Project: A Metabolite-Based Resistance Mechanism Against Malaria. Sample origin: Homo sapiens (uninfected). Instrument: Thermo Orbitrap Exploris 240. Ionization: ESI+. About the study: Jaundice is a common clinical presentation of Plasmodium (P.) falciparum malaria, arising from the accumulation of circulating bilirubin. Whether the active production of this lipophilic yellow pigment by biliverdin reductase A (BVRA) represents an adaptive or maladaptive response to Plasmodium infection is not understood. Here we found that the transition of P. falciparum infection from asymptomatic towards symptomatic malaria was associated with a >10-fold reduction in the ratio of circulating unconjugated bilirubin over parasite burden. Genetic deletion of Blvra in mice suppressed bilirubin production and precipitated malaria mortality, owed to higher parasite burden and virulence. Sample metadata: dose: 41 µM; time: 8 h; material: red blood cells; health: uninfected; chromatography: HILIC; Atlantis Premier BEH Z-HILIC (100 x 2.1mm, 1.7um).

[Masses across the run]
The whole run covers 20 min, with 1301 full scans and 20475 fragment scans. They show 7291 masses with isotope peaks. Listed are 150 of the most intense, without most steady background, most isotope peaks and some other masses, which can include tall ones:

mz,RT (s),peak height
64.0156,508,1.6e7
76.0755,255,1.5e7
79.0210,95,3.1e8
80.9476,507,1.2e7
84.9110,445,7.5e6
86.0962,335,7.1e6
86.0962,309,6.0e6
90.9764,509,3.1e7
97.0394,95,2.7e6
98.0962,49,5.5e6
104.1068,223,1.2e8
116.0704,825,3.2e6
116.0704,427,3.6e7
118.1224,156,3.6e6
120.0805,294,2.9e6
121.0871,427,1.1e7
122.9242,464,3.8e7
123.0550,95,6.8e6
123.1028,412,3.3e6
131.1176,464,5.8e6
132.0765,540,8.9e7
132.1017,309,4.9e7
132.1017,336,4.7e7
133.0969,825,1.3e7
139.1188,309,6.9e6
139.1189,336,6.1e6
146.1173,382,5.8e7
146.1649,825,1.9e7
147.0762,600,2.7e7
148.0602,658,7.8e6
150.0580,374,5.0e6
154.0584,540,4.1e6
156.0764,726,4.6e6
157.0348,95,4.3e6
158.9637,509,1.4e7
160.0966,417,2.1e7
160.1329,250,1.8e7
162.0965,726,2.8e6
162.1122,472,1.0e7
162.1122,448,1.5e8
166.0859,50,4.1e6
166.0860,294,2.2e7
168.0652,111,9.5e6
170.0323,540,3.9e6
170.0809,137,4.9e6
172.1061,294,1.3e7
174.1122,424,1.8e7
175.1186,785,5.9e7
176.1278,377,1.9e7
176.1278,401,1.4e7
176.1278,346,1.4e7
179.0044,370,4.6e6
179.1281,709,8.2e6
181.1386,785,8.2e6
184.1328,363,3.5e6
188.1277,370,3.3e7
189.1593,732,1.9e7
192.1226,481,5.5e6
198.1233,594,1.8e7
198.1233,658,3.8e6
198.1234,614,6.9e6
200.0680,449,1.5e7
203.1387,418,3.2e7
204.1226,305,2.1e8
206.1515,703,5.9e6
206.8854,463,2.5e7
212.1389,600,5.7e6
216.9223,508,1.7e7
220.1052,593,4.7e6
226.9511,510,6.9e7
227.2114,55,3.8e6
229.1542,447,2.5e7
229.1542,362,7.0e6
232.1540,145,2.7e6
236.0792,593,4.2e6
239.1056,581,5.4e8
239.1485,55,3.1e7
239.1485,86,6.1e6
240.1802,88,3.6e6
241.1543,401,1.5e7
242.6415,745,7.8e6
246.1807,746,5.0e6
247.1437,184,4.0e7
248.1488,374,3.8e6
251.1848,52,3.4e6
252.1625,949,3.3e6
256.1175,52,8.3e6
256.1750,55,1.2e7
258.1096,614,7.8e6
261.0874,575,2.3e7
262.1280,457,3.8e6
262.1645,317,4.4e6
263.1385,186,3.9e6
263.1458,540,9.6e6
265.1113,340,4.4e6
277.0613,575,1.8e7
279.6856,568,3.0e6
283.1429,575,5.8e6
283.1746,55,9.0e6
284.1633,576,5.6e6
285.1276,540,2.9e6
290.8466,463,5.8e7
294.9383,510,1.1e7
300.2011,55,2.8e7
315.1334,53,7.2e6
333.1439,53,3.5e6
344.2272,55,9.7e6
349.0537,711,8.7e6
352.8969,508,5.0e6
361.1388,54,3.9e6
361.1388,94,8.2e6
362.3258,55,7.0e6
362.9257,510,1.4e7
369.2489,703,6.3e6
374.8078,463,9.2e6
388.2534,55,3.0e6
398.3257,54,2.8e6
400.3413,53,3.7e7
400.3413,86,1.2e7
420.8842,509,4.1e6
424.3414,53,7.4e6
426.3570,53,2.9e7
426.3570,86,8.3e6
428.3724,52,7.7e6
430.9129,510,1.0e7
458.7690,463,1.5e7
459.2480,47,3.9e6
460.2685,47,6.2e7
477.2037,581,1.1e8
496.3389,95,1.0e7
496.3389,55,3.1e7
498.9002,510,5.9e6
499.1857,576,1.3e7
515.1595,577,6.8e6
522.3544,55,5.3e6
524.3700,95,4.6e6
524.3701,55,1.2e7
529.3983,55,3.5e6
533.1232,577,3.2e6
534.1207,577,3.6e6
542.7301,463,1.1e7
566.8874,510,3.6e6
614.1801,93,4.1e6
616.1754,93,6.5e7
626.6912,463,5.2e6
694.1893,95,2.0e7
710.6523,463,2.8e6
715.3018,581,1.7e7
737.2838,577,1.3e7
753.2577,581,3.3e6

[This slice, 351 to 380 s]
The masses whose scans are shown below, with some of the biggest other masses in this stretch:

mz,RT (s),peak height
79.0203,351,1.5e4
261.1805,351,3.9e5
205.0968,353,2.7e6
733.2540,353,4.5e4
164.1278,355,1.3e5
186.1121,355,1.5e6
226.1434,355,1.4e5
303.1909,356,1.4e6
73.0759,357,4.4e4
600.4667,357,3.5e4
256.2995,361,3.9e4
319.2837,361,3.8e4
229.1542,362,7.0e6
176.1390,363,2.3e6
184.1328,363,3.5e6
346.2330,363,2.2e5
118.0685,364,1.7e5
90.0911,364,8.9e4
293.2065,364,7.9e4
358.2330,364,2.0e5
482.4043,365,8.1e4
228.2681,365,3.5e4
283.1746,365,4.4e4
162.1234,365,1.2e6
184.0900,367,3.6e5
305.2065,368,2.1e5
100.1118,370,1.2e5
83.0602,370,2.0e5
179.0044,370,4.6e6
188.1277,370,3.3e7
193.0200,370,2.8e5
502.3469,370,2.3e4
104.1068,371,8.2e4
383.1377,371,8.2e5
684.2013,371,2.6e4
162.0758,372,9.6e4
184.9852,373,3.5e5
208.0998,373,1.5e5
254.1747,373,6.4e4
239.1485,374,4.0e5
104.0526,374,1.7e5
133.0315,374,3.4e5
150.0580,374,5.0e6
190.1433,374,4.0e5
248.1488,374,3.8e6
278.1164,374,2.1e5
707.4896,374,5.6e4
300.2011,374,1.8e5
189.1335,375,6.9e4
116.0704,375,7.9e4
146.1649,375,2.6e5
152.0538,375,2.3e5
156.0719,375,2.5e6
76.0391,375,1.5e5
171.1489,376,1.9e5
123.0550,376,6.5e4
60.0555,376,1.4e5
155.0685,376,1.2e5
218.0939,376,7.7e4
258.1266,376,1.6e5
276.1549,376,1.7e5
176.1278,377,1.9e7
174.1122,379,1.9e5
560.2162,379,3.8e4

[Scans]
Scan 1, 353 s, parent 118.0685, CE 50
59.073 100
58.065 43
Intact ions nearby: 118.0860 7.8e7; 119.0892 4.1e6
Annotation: Ion formula probably C5H12NS+. Confidence 0.59. The spectrum may be mixed.
Fragment ions: 58.065 C3H8N+

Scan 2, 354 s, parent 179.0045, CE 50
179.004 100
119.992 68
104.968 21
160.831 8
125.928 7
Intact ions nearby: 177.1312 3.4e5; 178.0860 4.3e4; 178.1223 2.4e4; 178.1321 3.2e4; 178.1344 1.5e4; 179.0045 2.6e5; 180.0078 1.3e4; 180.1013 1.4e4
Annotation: Likely inorganic or metal-containing ion. A better scan would help confirm this. Confidence 0.78.

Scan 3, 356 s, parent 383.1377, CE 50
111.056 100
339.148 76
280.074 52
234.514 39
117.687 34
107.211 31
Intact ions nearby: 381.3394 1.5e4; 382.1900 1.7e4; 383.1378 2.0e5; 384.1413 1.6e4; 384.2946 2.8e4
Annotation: Ion formula probably C16H23N4O5S+. Confidence 0.83.
Fragment ions: 339.148 C15H23N4O3S+; 280.074 C12H14N3O3S+; 111.056 C5H7N2O+

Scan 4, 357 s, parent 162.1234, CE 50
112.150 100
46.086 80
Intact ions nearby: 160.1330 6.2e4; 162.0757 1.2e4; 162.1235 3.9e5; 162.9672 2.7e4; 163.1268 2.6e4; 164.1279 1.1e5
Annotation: The ion is C6H16N3O2+. A better scan would help confirm this. Much of the strong signal is not assigned to this ion.

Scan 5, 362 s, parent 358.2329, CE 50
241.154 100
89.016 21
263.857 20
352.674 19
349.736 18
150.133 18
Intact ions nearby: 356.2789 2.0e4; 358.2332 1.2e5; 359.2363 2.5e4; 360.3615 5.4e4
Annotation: Ion formula probably C17H32N3O5+. Confidence 0.52.
Fragment ions: 241.154 C12H21N2O3+

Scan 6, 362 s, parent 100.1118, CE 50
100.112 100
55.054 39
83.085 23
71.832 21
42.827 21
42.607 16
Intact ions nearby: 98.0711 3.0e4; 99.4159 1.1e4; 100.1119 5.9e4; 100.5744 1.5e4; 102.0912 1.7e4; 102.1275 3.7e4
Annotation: The ion is C6H14N+. Confidence 1.00.
Fragment ions: 100.112 C6H14N+ (precursor); 83.085 C6H11+; 55.054 C4H7+

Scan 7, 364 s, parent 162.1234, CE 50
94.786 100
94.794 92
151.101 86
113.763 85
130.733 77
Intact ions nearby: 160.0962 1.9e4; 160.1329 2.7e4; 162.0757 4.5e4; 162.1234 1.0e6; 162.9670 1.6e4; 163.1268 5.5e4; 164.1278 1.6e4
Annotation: The ion is C6H16N3O2+. A better scan would help confirm this. Much of the strong signal is not assigned to this ion.

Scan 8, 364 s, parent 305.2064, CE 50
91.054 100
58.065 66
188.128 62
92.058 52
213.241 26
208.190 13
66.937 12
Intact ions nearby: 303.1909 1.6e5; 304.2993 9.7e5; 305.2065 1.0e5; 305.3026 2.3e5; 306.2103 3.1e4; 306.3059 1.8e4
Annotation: Ion formula probably C14H29N2O5+. Confidence 0.50. The spectrum may be mixed.
Fragment ions: 188.128 C9H18NO3+; 91.054 C7H7+; 58.065 C3H8N+

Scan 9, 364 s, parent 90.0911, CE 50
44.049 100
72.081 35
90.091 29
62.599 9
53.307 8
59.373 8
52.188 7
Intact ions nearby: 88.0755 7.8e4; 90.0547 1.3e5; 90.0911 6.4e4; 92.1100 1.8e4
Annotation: Ion C4H12NO+, likely [M+H]+ of C4H11NO; structure open. Confidence 0.99. Class: Organonitrogen compounds. The spectrum may be mixed.
Candidates for C4H11NO [M+H]+, with the chance of each: 0.38 Dimethylethanolamine, CN(C)CCO; 0.12 2-(ethylamino)ethanol, CCNCCO; 0.04 3-(methylamino)propan-1-ol, CNCCCO; 0.46 something else
Fragment ions: 90.091 C4H12NO+ (precursor); 72.081 C4H10N+; 44.049 C2H6N+

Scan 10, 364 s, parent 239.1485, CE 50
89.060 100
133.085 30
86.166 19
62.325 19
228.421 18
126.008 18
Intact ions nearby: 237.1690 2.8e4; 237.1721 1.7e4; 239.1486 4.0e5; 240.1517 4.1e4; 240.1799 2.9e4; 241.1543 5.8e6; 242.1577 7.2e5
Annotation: Ion C10H23O6+, likely [M+H]+ of C10H22O6; structure open. Confidence 0.73.
Candidates for C10H22O6 [M+H]+, with the chance of each: 0.46 pentaethylene glycol, OCCOCCOCCOCCOCCO; 0.04 COCC(O)COCCOCCOCCO; 0.50 something else
Fragment ions: 133.085 C6H13O3+; 89.060 C4H9O2+

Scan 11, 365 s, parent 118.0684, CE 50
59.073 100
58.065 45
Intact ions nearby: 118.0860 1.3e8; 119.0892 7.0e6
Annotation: Ion formula probably C5H12NS+. Confidence 0.59. The spectrum may be mixed.
Fragment ions: 58.065 C3H8N+

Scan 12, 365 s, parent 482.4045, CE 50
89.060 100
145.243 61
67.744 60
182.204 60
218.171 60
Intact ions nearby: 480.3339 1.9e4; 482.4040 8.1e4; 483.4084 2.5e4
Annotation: Ion formula probably C25H56NO7+. A better scan would help confirm this. Much of the strong signal is not assigned to this ion.

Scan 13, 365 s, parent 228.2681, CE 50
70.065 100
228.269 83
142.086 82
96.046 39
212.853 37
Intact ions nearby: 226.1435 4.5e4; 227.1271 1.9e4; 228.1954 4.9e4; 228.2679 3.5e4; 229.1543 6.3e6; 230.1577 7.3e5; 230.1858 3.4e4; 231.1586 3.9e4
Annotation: Ion formula probably C15H34N+. The spectrum may be mixed.

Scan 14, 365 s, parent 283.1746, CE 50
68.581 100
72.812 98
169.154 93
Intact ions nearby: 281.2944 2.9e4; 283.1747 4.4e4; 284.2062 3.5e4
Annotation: The ion is C12H27O7+. A better scan would help confirm this. Much of the strong signal is not assigned to this ion.

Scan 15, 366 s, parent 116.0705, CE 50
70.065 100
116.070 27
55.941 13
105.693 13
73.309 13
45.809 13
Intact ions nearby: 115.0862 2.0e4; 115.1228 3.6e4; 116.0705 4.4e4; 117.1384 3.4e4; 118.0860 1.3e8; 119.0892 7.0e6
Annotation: Likely Proline, O=C(O)C1CCCN1 (C5H9NO2, [M+H]+). Confidence 0.89. Class: Carboxylic acids and derivatives. A better scan would help confirm this.
Candidates for C5H9NO2 [M+H]+, with the chance of each: 0.89 Proline, O=C(O)C1CCCN1; 0.11 something else
Fragment ions: 116.070 C5H10NO2+ (precursor); 70.065 C4H8N+ pyrrolinium (proline/pyrrolidine immonium)

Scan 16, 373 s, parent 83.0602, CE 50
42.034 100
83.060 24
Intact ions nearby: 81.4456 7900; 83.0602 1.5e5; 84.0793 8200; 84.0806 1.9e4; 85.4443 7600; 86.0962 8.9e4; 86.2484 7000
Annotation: The ion is C4H7N2+. A better scan would help confirm this. Confidence 0.98.
Fragment ions: 83.060 C4H7N2+ (precursor); 42.034 C2H4N+

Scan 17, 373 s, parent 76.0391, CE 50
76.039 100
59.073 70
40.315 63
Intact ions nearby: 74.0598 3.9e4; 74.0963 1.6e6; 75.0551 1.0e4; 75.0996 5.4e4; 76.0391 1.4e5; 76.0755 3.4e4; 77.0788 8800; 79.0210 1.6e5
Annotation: The ion is C2H6NO2+. A better scan would help confirm this.

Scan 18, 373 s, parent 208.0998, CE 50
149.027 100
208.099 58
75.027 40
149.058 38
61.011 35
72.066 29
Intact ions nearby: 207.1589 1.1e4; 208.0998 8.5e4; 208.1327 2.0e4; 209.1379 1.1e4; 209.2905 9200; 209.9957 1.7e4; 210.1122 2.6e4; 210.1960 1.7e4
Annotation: The ion is C8H18NO3S+. A better scan would help confirm this. Confidence 0.91.
Fragment ions: 208.099 C8H18NO3S+ (precursor); 149.027 C5H9O3S+; 75.027 C3H7S+; 61.011 C2H5S+

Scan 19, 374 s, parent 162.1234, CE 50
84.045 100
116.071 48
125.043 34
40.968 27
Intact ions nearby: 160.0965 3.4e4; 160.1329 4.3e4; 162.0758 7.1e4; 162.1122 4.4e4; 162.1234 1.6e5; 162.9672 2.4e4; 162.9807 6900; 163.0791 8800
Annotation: Ion formula probably C6H16N3O2+. Confidence 0.72.
Fragment ions: 116.071 C5H10NO2+; 84.045 C4H6NO+

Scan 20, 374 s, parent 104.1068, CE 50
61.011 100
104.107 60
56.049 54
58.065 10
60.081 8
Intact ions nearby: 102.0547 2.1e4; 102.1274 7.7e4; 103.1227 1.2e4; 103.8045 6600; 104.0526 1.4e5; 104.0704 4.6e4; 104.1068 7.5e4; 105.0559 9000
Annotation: The ion is C5H14NO+. The spectrum may be mixed.

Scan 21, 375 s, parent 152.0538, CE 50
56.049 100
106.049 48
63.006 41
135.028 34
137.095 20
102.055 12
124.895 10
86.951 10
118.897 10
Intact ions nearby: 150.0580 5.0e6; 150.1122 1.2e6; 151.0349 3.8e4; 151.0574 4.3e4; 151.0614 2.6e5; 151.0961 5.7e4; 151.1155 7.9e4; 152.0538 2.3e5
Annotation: Losses from the precursor: NH3 to 135.028, CH2O2 to 106.049.

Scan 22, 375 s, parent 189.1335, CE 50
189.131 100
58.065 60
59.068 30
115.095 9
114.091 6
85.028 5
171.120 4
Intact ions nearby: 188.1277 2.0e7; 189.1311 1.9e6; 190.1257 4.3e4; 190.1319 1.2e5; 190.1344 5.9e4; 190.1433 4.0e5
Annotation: No annotation.

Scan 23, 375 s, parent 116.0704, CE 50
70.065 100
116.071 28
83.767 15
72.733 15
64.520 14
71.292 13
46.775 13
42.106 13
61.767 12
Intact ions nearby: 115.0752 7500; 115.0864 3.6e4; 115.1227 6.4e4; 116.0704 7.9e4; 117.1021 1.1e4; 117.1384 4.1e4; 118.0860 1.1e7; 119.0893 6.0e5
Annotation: Likely Proline, O=C(O)C1CCCN1 (C5H9NO2, [M+H]+). Confidence 0.89. Class: Carboxylic acids and derivatives. A better scan would help confirm this.
Candidates for C5H9NO2 [M+H]+, with the chance of each: 0.89 Proline, O=C(O)C1CCCN1; 0.11 something else
Fragment ions: 116.071 C5H10NO2+ (precursor); 70.065 C4H8N+ pyrrolinium (proline/pyrrolidine immonium)

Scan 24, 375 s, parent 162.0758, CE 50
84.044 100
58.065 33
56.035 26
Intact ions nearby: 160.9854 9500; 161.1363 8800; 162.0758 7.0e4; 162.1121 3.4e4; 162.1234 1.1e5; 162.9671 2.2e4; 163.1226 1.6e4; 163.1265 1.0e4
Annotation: Ion C6H12NO4+, likely [M+H]+ of C6H11NO4; structure open. Confidence 0.79. The spectrum may be mixed.
Candidates for C6H11NO4 [M+H]+, with the chance of each: 0.15 3-aminoadipic acid, NC(CCC(=O)O)CC(=O)O; 0.06 methyl glutamate, COC(=O)C(N)CCC(=O)O; 0.79 something else
Fragment ions: 84.044 C4H6NO+; 58.065 C3H8N+

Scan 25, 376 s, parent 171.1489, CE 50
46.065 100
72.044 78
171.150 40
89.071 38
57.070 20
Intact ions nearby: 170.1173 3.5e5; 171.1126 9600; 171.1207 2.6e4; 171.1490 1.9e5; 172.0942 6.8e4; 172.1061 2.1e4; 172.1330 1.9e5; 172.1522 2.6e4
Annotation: Ion C9H19N2O+, likely [M+H]+ of C9H18N2O; structure open. Confidence 0.79. Class: Organic carbonic acids and derivatives.
Candidates for C9H18N2O [M+H]+, with the chance of each: 0.10 3-Cyclohexyl-1,1-dimethylurea, CN(C)C(=O)NC1CCCCC1; 0.04 1-Cyclohexyl-3-ethylurea, CCNC(=O)NC1CCCCC1; 0.86 something else
Fragment ions: 171.150 C9H19N2O+ (precursor); 89.071 C3H9N2O+; 72.044 C3H6NO+; 57.070 C4H9+; 46.065 C2H8N+

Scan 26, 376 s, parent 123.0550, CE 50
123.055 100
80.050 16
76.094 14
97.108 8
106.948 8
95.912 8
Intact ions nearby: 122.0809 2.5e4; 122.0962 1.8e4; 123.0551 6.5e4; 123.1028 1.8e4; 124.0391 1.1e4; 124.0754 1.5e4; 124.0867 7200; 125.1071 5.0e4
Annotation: Ion C6H7N2O+, likely [M+H]+ of C6H6N2O; structure open.

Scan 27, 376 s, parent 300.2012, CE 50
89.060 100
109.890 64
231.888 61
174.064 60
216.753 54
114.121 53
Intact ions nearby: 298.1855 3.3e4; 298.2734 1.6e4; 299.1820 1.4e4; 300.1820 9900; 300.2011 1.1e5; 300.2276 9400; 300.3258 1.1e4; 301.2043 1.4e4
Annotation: Ion formula probably C12H30NO7+. A better scan would help confirm this. Much of the strong signal is not assigned to this ion.

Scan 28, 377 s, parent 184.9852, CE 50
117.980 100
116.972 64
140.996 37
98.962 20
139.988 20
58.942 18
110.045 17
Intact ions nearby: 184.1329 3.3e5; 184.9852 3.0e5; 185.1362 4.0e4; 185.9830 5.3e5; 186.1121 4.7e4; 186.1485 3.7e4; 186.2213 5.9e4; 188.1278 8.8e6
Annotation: Likely inorganic or metal-containing ion. Confidence 0.80.

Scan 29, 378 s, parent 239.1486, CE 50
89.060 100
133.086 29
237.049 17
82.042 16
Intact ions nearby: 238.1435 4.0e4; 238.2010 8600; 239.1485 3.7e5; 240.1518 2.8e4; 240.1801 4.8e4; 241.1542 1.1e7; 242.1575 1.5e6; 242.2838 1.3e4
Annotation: Tentatively pentaethylene glycol, OCCOCCOCCOCCOCCO (C10H22O6, [M+H]+). Confidence 0.59.
Candidates for C10H22O6 [M+H]+, with the chance of each: 0.59 pentaethylene glycol, OCCOCCOCCOCCOCCO; 0.41 something else
Fragment ions: 133.086 C6H13O3+; 89.060 C4H9O2+

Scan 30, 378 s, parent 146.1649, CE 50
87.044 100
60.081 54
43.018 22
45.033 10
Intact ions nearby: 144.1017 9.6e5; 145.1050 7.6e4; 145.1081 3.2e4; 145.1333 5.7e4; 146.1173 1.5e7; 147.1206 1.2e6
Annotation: The ion is C7H20N3+. The spectrum may be mixed.

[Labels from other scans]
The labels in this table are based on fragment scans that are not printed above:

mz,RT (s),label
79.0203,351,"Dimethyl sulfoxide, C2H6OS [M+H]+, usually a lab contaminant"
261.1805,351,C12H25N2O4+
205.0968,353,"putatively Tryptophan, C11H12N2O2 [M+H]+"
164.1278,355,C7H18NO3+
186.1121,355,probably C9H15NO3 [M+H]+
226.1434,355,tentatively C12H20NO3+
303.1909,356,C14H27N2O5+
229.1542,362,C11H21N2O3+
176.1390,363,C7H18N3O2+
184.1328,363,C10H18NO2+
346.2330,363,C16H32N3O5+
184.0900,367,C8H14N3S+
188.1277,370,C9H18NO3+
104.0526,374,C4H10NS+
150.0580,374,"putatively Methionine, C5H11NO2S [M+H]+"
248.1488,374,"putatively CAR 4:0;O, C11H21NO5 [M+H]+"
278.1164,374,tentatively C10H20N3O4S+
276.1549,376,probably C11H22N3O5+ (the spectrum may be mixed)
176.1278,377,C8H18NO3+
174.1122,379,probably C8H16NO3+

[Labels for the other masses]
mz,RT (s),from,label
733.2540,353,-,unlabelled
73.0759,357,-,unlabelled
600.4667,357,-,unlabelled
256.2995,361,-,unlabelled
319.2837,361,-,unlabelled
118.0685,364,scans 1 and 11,tentatively C5H12NS+ (the spectrum may be mixed)
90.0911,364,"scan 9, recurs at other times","probably C4H11NO [M+H]+ (the spectrum may be mixed) (perhaps background, or a peak's tail)"
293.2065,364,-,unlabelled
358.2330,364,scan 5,tentatively C17H32N3O5+
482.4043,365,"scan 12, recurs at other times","tentatively C25H56NO7+ (the spectrum may be mixed) (perhaps background, or a peak's tail)"
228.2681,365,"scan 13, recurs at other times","tentatively C15H34N+ (the spectrum may be mixed) (perhaps background, or a peak's tail)"
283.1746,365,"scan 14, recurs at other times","probably C12H27O7+ (the spectrum may be mixed) (perhaps background, or a peak's tail)"
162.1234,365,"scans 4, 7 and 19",probably C6H16N3O2+ (the spectrum may be mixed)
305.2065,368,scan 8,tentatively C14H29N2O5+ (the spectrum may be mixed)
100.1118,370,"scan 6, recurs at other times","C6H14N+ (perhaps background, or a peak's tail)"
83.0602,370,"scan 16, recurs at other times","probably C4H7N2+ (perhaps background, or a peak's tail)"
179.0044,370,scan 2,probably an inorganic or metal-containing ion
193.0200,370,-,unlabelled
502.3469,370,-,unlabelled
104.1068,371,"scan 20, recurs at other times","probably C5H14NO+ (the spectrum may be mixed) (perhaps background, or a peak's tail)"
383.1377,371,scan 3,tentatively C16H23N4O5S+
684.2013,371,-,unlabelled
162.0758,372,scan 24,probably C6H11NO4 [M+H]+ (the spectrum may be mixed)
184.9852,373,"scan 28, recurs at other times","probably an inorganic or metal-containing ion (perhaps background, or a peak's tail)"
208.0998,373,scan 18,probably C8H18NO3S+
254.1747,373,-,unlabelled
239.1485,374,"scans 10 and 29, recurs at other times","tentatively pentaethylene glycol, C10H22O6 [M+H]+, usually a lab contaminant (perhaps background, or a peak's tail)"
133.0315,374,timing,probably [M+H-NH3]+ of the molecule that gives 150.0580 (putatively Methionine)
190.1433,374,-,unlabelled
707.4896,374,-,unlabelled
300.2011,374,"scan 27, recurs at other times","tentatively C12H30NO7+ (the spectrum may be mixed) (perhaps background, or a peak's tail)"
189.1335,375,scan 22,unlabelled
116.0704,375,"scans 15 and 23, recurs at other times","likely Proline, C5H9NO2 [M+H]+ (perhaps background, or a peak's tail)"
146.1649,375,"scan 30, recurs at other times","probably C7H20N3+ (the spectrum may be mixed) (perhaps background, or a peak's tail)"
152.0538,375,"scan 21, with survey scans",probably an isotope peak of 150.0580
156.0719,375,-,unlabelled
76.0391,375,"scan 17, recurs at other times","probably C2H6NO2+ (perhaps background, or a peak's tail)"
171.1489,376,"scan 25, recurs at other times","probably C9H18N2O [M+H]+ (perhaps background, or a peak's tail)"
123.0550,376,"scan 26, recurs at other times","probably C6H6N2O [M+H]+ (perhaps background, or a peak's tail)"
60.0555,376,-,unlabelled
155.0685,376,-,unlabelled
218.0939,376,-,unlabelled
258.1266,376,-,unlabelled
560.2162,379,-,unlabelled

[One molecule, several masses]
- At 374 s, 2 masses probably come from one molecule, putatively Methionine (C5H11NO2S): 150.0580 [M+H]+ and 133.0315 [M+H-NH3]+.